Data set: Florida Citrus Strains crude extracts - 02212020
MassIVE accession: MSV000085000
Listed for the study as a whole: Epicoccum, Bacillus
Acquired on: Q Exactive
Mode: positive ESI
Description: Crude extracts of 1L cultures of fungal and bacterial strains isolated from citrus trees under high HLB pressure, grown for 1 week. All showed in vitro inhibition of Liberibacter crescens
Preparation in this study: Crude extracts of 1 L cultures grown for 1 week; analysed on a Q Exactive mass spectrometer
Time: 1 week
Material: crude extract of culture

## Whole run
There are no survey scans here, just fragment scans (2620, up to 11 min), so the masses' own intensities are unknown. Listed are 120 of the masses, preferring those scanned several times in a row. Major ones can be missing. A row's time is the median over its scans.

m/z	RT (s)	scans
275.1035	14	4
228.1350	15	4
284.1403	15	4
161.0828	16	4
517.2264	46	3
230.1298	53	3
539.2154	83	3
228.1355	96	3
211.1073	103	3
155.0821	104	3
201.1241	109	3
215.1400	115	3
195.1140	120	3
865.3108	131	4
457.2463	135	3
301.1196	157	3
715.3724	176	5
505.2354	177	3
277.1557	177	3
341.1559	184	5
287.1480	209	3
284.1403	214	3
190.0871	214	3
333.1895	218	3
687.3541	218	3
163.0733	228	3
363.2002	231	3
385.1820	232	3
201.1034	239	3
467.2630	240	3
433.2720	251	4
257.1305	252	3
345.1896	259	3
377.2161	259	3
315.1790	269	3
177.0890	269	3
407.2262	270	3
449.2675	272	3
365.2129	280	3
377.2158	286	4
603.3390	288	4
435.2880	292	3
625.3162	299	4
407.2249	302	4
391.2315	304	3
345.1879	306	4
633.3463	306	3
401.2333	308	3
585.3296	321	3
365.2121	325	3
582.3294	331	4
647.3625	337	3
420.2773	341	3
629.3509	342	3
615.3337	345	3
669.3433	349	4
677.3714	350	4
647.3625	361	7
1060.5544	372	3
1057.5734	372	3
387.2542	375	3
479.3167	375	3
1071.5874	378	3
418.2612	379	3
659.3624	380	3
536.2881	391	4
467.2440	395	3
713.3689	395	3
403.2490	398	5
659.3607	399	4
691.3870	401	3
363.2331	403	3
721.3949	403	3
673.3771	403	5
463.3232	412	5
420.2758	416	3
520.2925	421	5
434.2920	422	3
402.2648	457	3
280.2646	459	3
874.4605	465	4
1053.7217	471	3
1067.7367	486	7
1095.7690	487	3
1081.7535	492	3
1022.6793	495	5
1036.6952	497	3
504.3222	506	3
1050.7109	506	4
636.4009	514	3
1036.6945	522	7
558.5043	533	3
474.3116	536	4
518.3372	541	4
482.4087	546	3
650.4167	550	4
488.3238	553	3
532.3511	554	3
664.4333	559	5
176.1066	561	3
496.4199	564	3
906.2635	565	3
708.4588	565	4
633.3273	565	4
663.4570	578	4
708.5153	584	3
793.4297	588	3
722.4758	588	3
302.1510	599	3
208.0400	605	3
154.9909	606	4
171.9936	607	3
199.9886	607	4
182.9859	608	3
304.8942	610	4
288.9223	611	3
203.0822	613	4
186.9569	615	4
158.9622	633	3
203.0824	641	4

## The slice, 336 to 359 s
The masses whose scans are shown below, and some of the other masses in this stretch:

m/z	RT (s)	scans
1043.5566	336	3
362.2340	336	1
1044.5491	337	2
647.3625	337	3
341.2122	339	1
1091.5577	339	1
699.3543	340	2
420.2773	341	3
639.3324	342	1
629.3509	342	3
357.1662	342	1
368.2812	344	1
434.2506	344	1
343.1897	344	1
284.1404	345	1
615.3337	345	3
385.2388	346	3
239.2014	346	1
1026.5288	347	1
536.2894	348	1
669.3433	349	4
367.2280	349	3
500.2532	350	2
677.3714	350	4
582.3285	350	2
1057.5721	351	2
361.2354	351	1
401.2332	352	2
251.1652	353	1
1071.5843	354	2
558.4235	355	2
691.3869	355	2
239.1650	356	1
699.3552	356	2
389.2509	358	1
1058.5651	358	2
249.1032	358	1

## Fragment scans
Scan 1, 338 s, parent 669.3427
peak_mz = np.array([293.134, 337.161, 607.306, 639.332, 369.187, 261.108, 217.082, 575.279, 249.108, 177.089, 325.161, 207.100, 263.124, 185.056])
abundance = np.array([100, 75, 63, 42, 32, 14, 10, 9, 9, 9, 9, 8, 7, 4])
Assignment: Tentative composition C24H46N12NaO9+. (p = 0.68).
Possible structures for C24H46N12O9 [M+Na]+ (probability):
- 0.18 COCN(COC)c1nc(NCOCNc2nc(N(COC)COC)nc(N(COC)COC)n2)nc(N(COC)COC)n1
- 0.82 something else
Assigned peaks:
- 217.082: C7H10N6NaO+
- 607.306: C22H40N12NaO7+
- 639.332: C23H44N12NaO8+

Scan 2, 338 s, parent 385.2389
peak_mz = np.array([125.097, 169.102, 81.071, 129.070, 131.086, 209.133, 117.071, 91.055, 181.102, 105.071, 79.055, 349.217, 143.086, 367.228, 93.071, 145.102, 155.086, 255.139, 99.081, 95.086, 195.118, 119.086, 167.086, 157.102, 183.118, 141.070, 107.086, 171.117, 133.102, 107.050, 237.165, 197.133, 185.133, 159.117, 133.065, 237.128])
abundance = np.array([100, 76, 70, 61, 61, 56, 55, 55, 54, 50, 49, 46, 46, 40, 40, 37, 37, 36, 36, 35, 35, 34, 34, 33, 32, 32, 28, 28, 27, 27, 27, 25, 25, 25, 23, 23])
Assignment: Ion formula C24H33O4+; adduct and structure open. (p = 1.00).
Assigned peaks:
- 79.055: C6H7+
- 81.071: C6H9+
- 91.055: C7H7+
- 93.071: C7H9+
- 95.086: C7H11+
- 99.081: C6H11O+
- 105.071: C8H9+
- 107.050: C7H7O+
- 107.086: C8H11+
- 117.071: C9H9+
- 119.086: C9H11+
- 125.097: C8H13O+
- 129.070: C10H9+
- 131.086: C10H11+
- 133.065: C9H9O+
- 133.102: C10H13+
- 141.070: C11H9+
- 143.086: C11H11+
- 145.102: C11H13+
- 155.086: C12H11+
- 157.102: C12H13+
- 159.117: C12H15+
- 167.086: C13H11+
- 169.102: C13H13+
- 171.117: C13H15+
- 181.102: C14H13+
- 183.118: C14H15+
- 185.133: C14H17+
- 195.118: C15H15+
- 197.133: C15H17+
- 209.133: C16H17+
- 237.128: C17H17O+
- 237.165: C18H21+
- 255.139: C17H19O2+
- 349.217: C24H29O2+
- 367.228: C24H31O3+

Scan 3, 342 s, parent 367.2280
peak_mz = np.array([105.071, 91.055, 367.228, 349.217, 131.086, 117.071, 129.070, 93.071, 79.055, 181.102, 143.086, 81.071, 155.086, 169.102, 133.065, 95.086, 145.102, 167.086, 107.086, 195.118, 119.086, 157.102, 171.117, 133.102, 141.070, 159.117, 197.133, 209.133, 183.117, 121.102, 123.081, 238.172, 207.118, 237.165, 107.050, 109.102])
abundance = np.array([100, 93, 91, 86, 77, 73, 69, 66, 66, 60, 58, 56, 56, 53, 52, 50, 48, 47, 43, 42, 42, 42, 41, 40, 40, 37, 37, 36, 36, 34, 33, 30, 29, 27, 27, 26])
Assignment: Ion formula C24H31O3+; adduct and structure open. (p = 1.00).
Assigned peaks:
- 79.055: C6H7+
- 81.071: C6H9+
- 91.055: C7H7+
- 93.071: C7H9+
- 95.086: C7H11+
- 105.071: C8H9+
- 107.050: C7H7O+
- 107.086: C8H11+
- 109.102: C8H13+
- 117.071: C9H9+
- 119.086: C9H11+
- 121.102: C9H13+
- 123.081: C8H11O+
- 129.070: C10H9+
- 131.086: C10H11+
- 133.065: C9H9O+
- 133.102: C10H13+
- 141.070: C11H9+
- 143.086: C11H11+
- 145.102: C11H13+
- 155.086: C12H11+
- 157.102: C12H13+
- 159.117: C12H15+
- 167.086: C13H11+
- 169.102: C13H13+
- 171.117: C13H15+
- 181.102: C14H13+
- 183.117: C14H15+
- 195.118: C15H15+
- 197.133: C15H17+
- 207.118: C16H15+
- 209.133: C16H17+
- 237.165: C18H21+
- 238.172: C18H22+•
- 349.217: C24H29O2+
- 367.228: C24H31O3+ (precursor)

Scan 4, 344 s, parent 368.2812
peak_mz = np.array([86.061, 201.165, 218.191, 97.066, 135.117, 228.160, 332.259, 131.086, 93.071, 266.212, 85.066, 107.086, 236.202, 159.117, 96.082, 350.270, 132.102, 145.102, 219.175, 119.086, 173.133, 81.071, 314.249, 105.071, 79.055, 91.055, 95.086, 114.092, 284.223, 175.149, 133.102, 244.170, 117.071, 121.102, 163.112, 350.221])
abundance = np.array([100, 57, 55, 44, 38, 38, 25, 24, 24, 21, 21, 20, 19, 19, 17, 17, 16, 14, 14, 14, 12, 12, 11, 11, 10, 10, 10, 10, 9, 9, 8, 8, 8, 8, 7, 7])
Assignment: Ion formula C21H38NO4+; adduct and structure open. (p = 0.98).
Assigned peaks:
- 79.055: C6H7+
- 81.071: C6H9+
- 85.066: C5H9O+
- 86.061: C4H8NO+
- 91.055: C7H7+
- 93.071: C7H9+
- 95.086: C7H11+
- 96.082: C6H10N+
- 97.066: C6H9O+
- 105.071: C8H9+
- 107.086: C8H11+
- 114.092: C6H12NO+
- 117.071: C9H9+
- 119.086: C9H11+
- 121.102: C9H13+
- 131.086: C10H11+
- 132.102: C6H14NO2+
- 133.102: C10H13+
- 135.117: C10H15+
- 145.102: C11H13+
- 159.117: C12H15+
- 163.112: C11H15O+
- 173.133: C13H17+
- 175.149: C13H19+
- 201.165: C15H21+
- 218.191: C15H24N+
- 219.175: C15H23O+
- 228.160: C12H22NO3+
- 236.202: C15H26NO+
- 266.212: C16H28NO2+
- 284.223: C16H30NO3+
- 314.249: C21H32NO+
- 332.259: C21H34NO2+
- 350.270: C21H36NO3+

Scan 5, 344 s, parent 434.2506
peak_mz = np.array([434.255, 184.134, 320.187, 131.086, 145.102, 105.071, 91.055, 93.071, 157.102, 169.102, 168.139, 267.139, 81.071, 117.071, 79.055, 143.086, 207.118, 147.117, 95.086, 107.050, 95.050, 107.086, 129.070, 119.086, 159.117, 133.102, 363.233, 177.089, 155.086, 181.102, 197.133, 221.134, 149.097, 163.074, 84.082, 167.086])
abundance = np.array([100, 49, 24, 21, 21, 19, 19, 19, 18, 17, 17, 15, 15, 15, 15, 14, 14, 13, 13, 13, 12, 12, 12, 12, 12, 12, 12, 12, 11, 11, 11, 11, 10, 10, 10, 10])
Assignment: Small ions: 169.102 C13H13+, 168.139 C10H18NO+, 159.117 C12H15+, 157.102 C12H13+, 155.086 C12H11+, 149.097 C10H13O+, 147.117 C11H15+, 145.102 C11H13+, 143.086 C11H11+, 133.102 C10H13+, 131.086 C10H11+, 129.070 C10H9+, 119.086 C9H11+, 117.071 C9H9+, 107.086 C8H11+, 107.050 C7H7O+, 105.071 C8H9+, 95.086 C7H11+, 95.050 C6H7O+, 93.071 C7H9+, 91.055 C7H7+, 84.082 C5H10N+, 81.071 C6H9+, 79.055 C6H7+. Possible markers: 91.055 (benzyl or tropylium), 84.082 (lysine or pipecolate immonium).

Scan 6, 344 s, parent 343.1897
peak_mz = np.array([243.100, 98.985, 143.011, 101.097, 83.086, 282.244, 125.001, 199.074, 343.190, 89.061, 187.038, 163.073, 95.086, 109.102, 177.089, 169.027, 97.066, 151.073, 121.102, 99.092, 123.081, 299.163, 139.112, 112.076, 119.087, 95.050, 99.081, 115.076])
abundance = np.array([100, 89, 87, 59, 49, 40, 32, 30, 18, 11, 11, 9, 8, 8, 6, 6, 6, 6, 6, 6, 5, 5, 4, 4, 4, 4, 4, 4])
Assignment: [M+H]+ of C14H31O7P; best candidate, uncertain: bis(2-butoxyethyl) 2-hydroxyethyl phosphate, CCCCOCCOP(=O)(OCCO)OCCOCCCC. (p = 0.61). Class: Organic phosphoric acids and derivatives.
Possible structures for C14H31O7P [M+H]+ (probability):
- 0.61 bis(2-butoxyethyl) 2-hydroxyethyl phosphate, CCCCOCCOP(=O)(OCCO)OCCOCCCC
- 0.05 CCCCOCCOCCOP(=O)(O)OCCOCCCC (in silico)
- 0.34 something else
Assigned peaks:
- 83.086: C6H11+
- 89.061: C4H9O2+
- 95.050: C6H7O+
- 95.086: C7H11+
- 97.066: C6H9O+
- 98.985: H4O4P+
- 99.081: C6H11O+
- 101.097: C6H13O+
- 109.102: C8H13+
- 115.076: C6H11O2+
- 119.087: C9H11+
- 121.102: C9H13+
- 123.081: C8H11O+
- 125.001: C2H6O4P+
- 139.112: C9H15O+
- 143.011: C2H8O5P+
- 169.027: C4H10O5P+
- 187.038: C4H12O6P+
- 199.074: C6H16O5P+
- 243.100: C8H20O6P+
- 299.163: C12H28O6P+
- 343.190: C14H32O7P+ (precursor)

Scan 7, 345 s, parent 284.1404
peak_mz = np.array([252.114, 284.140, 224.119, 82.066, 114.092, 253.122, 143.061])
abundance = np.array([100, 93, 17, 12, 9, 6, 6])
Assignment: Likely formula C16H17N3O2 ([M+H]+, ion C16H18N3O2+). (p = 0.86).
Assigned peaks:
- 82.066: C5H8N+
- 114.092: C6H12NO+
- 143.061: C9H7N2+
- 224.119: C14H14N3+
- 252.114: C15H14N3O+
- 284.140: C16H18N3O2+ (precursor)

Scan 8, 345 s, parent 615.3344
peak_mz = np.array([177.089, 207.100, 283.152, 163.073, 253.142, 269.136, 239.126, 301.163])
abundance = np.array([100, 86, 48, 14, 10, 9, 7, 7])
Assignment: Candidate ion formulas, none certain: C33H52NaO7S+ 0.38.

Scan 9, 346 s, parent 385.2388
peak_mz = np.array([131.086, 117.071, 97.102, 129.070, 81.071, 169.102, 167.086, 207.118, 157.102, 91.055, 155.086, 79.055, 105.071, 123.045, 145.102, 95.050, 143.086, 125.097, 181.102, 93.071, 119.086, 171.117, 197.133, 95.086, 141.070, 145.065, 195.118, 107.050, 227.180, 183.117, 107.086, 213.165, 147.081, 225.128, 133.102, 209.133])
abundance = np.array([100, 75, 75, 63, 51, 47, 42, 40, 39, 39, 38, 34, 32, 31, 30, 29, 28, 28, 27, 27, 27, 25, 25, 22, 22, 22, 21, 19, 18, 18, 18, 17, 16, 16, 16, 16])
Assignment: Ion formula C24H33O4+; adduct and structure open. (p = 1.00).
Assigned peaks:
- 79.055: C6H7+
- 81.071: C6H9+
- 91.055: C7H7+
- 93.071: C7H9+
- 95.050: C6H7O+
- 95.086: C7H11+
- 97.102: C7H13+
- 105.071: C8H9+
- 107.050: C7H7O+
- 107.086: C8H11+
- 117.071: C9H9+
- 119.086: C9H11+
- 123.045: C7H7O2+
- 125.097: C8H13O+
- 129.070: C10H9+
- 131.086: C10H11+
- 133.102: C10H13+
- 141.070: C11H9+
- 143.086: C11H11+
- 145.065: C10H9O+
- 145.102: C11H13+
- 147.081: C10H11O+
- 155.086: C12H11+
- 157.102: C12H13+
- 167.086: C13H11+
- 169.102: C13H13+
- 171.117: C13H15+
- 181.102: C14H13+
- 183.117: C14H15+
- 195.118: C15H15+
- 197.133: C15H17+
- 207.118: C16H15+
- 209.133: C16H17+
- 213.165: C16H21+
- 225.128: C16H17O+
- 227.180: C17H23+

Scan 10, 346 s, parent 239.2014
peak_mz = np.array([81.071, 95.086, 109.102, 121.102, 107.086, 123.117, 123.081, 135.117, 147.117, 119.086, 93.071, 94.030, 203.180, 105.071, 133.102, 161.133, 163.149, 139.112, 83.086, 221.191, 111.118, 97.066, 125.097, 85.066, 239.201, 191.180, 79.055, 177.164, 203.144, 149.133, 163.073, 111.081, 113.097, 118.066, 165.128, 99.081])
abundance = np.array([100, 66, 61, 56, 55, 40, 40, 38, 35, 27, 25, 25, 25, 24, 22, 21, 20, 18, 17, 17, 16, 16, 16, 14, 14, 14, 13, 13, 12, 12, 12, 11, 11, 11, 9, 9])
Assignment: Ion formula C15H27O2+; adduct and structure open. (p = 1.00).
Assigned peaks:
- 79.055: C6H7+
- 81.071: C6H9+
- 83.086: C6H11+
- 85.066: C5H9O+
- 93.071: C7H9+
- 95.086: C7H11+
- 97.066: C6H9O+
- 99.081: C6H11O+
- 105.071: C8H9+
- 107.086: C8H11+
- 109.102: C8H13+
- 111.081: C7H11O+
- 111.118: C8H15+
- 113.097: C7H13O+
- 119.086: C9H11+
- 121.102: C9H13+
- 123.081: C8H11O+
- 123.117: C9H15+
- 125.097: C8H13O+
- 135.117: C10H15+
- 139.112: C9H15O+
- 149.133: C11H17+
- 161.133: C12H17+
- 163.149: C12H19+
- 165.128: C11H17O+
- 177.164: C13H21+
- 191.180: C14H23+
- 203.180: C15H23+
- 221.191: C15H25O+
- 239.201: C15H27O2+ (precursor)

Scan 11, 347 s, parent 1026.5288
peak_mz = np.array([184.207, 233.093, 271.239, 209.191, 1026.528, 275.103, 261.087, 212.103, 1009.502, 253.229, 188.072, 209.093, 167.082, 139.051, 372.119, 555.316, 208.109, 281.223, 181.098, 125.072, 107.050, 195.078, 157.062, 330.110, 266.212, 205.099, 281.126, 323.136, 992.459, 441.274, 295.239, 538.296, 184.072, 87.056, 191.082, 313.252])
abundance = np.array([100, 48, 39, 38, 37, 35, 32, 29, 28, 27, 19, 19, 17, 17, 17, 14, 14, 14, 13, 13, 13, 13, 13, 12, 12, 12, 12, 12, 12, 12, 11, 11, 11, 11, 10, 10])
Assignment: Tentative composition C48H72N11O14+. (p = 0.58).
Assigned peaks:
- 87.056: C3H7N2O+
- 107.050: C7H7O+
- 125.072: C6H9N2O+
- 139.051: C6H7N2O2+
- 157.062: C6H9N2O3+
- 167.082: C8H11N2O2+
- 181.098: C9H13N2O2+
- 184.207: C12H26N+
- 188.072: C11H10NO2+
- 191.082: C10H11N2O2+
- 195.078: C9H11N2O3+
- 205.099: C11H13N2O2+
- 208.109: C10H14N3O2+
- 209.093: C10H13N2O3+
- 209.191: C14H25O+
- 212.103: C9H14N3O3+
- 233.093: C12H13N2O3+
- 253.229: C15H29N2O+
- 261.087: C13H13N2O4+
- 266.212: C16H28NO2+
- 271.239: C15H31N2O2+
- 275.103: C14H15N2O4+
- 281.223: C16H29N2O2+
- 295.239: C17H31N2O2+
- 313.252: C20H31N3+•
- 372.119: C14H14N9O4+
- 1009.502: C48H69N10O14+
- 1026.528: C48H72N11O14+ (precursor)

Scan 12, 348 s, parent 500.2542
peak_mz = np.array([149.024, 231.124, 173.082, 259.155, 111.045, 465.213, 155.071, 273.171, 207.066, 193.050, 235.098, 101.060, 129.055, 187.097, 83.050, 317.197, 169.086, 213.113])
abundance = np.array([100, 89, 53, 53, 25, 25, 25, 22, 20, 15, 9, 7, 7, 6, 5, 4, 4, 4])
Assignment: Candidate ion formulas, none certain: C21H42NO10S+ 0.26. Small ions: 155.071 C8H11O3+, 129.055 C6H9O3+, 111.045 C6H7O2+, 101.060 C5H9O2+, 83.050 C5H7O+.

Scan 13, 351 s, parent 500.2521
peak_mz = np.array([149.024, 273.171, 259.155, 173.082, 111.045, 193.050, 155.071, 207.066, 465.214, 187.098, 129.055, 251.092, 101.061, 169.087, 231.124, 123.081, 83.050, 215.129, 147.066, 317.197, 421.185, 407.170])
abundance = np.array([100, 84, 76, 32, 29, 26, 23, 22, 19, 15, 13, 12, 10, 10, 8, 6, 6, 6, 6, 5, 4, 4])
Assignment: Candidate ion formulas, none certain: C24H38NO10+ 0.53. If right, neutral C24H34O10, [M+NH4]+. If C24H38NO10+: peaks explained: 465.214 C24H33O9+, 317.197 C16H29O6+, 273.171 C14H25O5+, 259.155 C13H23O5+, 251.092 C13H15O5+, 231.124 C11H19O5+, 215.129 C11H19O4+, 207.066 C11H11O4+, 193.050 C10H9O4+, 187.098 C9H15O4+, 173.082 C8H13O4+, 169.087 C9H13O3+, 155.071 C8H11O3+, 149.024 C8H5O3+, 147.066 C6H11O4+, 129.055 C6H9O3+, 123.081 C8H11O+, 111.045 C6H7O2+, 101.061 C5H9O2+, 83.050 C5H7O+.

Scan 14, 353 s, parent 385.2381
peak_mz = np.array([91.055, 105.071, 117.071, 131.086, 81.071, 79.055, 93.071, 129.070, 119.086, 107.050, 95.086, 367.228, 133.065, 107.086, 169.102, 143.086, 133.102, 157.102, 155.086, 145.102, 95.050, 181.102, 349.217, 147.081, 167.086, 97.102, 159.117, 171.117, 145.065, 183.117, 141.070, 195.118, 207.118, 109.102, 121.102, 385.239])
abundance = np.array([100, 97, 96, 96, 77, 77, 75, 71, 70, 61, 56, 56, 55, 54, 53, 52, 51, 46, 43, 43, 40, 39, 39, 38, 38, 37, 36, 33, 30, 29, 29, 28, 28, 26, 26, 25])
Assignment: Ion formula C24H33O4+; adduct and structure open. (p = 1.00).
Assigned peaks:
- 79.055: C6H7+
- 81.071: C6H9+
- 91.055: C7H7+
- 93.071: C7H9+
- 95.050: C6H7O+
- 95.086: C7H11+
- 97.102: C7H13+
- 105.071: C8H9+
- 107.050: C7H7O+
- 107.086: C8H11+
- 109.102: C8H13+
- 117.071: C9H9+
- 119.086: C9H11+
- 121.102: C9H13+
- 129.070: C10H9+
- 131.086: C10H11+
- 133.065: C9H9O+
- 133.102: C10H13+
- 141.070: C11H9+
- 143.086: C11H11+
- 145.065: C10H9O+
- 145.102: C11H13+
- 147.081: C10H11O+
- 155.086: C12H11+
- 157.102: C12H13+
- 159.117: C12H15+
- 167.086: C13H11+
- 169.102: C13H13+
- 171.117: C13H15+
- 181.102: C14H13+
- 183.117: C14H15+
- 195.118: C15H15+
- 207.118: C16H15+
- 349.217: C24H29O2+
- 367.228: C24H31O3+
- 385.239: C24H33O4+ (precursor)

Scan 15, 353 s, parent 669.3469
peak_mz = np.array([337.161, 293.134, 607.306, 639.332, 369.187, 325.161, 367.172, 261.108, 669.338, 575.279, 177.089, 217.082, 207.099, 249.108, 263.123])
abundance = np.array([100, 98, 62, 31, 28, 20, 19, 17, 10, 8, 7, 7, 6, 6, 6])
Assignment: Tentative composition C24H46N12NaO9+. (p = 0.68).
Possible structures for C24H46N12O9 [M+Na]+ (probability):
- 0.18 COCN(COC)c1nc(NCOCNc2nc(N(COC)COC)nc(N(COC)COC)n2)nc(N(COC)COC)n1
- 0.82 something else
Assigned peaks:
- 217.082: C7H10N6NaO+
- 607.306: C22H40N12NaO7+
- 639.332: C23H44N12NaO8+
- 669.338: C24H46N12NaO9+ (precursor)

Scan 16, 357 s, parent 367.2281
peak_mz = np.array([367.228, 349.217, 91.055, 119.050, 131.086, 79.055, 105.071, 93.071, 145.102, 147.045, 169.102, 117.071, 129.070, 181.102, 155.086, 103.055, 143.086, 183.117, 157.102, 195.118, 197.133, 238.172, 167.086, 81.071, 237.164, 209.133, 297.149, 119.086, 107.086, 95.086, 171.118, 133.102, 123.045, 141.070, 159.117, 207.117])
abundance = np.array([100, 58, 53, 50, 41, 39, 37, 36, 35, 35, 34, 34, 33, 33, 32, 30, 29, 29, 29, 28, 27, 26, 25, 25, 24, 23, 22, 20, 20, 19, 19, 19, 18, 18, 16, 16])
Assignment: Ion formula C24H31O3+; adduct and structure open. (p = 1.00).
Assigned peaks:
- 79.055: C6H7+
- 81.071: C6H9+
- 91.055: C7H7+
- 93.071: C7H9+
- 95.086: C7H11+
- 103.055: C8H7+
- 105.071: C8H9+
- 107.086: C8H11+
- 117.071: C9H9+
- 119.050: C8H7O+
- 119.086: C9H11+
- 123.045: C7H7O2+
- 129.070: C10H9+
- 131.086: C10H11+
- 133.102: C10H13+
- 141.070: C11H9+
- 143.086: C11H11+
- 145.102: C11H13+
- 147.045: C9H7O2+
- 155.086: C12H11+
- 157.102: C12H13+
- 159.117: C12H15+
- 167.086: C13H11+
- 169.102: C13H13+
- 171.118: C13H15+
- 181.102: C14H13+
- 183.117: C14H15+
- 195.118: C15H15+
- 197.133: C15H17+
- 207.117: C16H15+
- 209.133: C16H17+
- 237.164: C18H21+
- 238.172: C18H22+•
- 297.149: C19H21O3+
- 349.217: C24H29O2+
- 367.228: C24H31O3+ (precursor)

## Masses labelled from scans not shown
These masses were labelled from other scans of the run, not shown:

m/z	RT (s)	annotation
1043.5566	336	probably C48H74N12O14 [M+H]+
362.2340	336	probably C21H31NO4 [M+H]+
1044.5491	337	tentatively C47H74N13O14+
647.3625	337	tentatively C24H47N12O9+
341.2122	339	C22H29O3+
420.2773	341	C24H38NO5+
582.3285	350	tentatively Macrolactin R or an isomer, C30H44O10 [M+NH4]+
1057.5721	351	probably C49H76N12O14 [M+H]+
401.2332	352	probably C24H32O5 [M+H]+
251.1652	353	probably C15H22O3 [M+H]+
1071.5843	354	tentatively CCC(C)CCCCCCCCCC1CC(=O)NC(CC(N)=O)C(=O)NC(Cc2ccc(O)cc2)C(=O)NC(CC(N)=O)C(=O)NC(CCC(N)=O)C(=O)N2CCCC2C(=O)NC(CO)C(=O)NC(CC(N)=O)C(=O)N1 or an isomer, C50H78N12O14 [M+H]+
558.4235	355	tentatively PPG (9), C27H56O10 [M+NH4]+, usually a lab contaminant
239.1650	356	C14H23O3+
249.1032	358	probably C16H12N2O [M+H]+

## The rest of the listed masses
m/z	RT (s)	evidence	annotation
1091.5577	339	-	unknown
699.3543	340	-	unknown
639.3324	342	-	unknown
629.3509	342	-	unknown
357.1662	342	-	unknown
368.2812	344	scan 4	C21H38NO4+
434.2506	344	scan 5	unknown
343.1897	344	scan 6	tentatively bis(2-butoxyethyl) 2-hydroxyethyl phosphate, C14H31O7P [M+H]+, usually a lab contaminant
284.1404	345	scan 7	probably C16H17N3O2 [M+H]+
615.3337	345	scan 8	unknown
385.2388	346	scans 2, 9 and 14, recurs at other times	C24H33O4+ (perhaps background, or a peak's tail)
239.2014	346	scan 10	C15H27O2+
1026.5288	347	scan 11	tentatively C48H72N11O14+
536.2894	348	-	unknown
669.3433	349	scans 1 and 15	tentatively C24H46N12NaO9+
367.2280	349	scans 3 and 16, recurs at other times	C24H31O3+ (perhaps background, or a peak's tail)
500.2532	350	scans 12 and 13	unknown
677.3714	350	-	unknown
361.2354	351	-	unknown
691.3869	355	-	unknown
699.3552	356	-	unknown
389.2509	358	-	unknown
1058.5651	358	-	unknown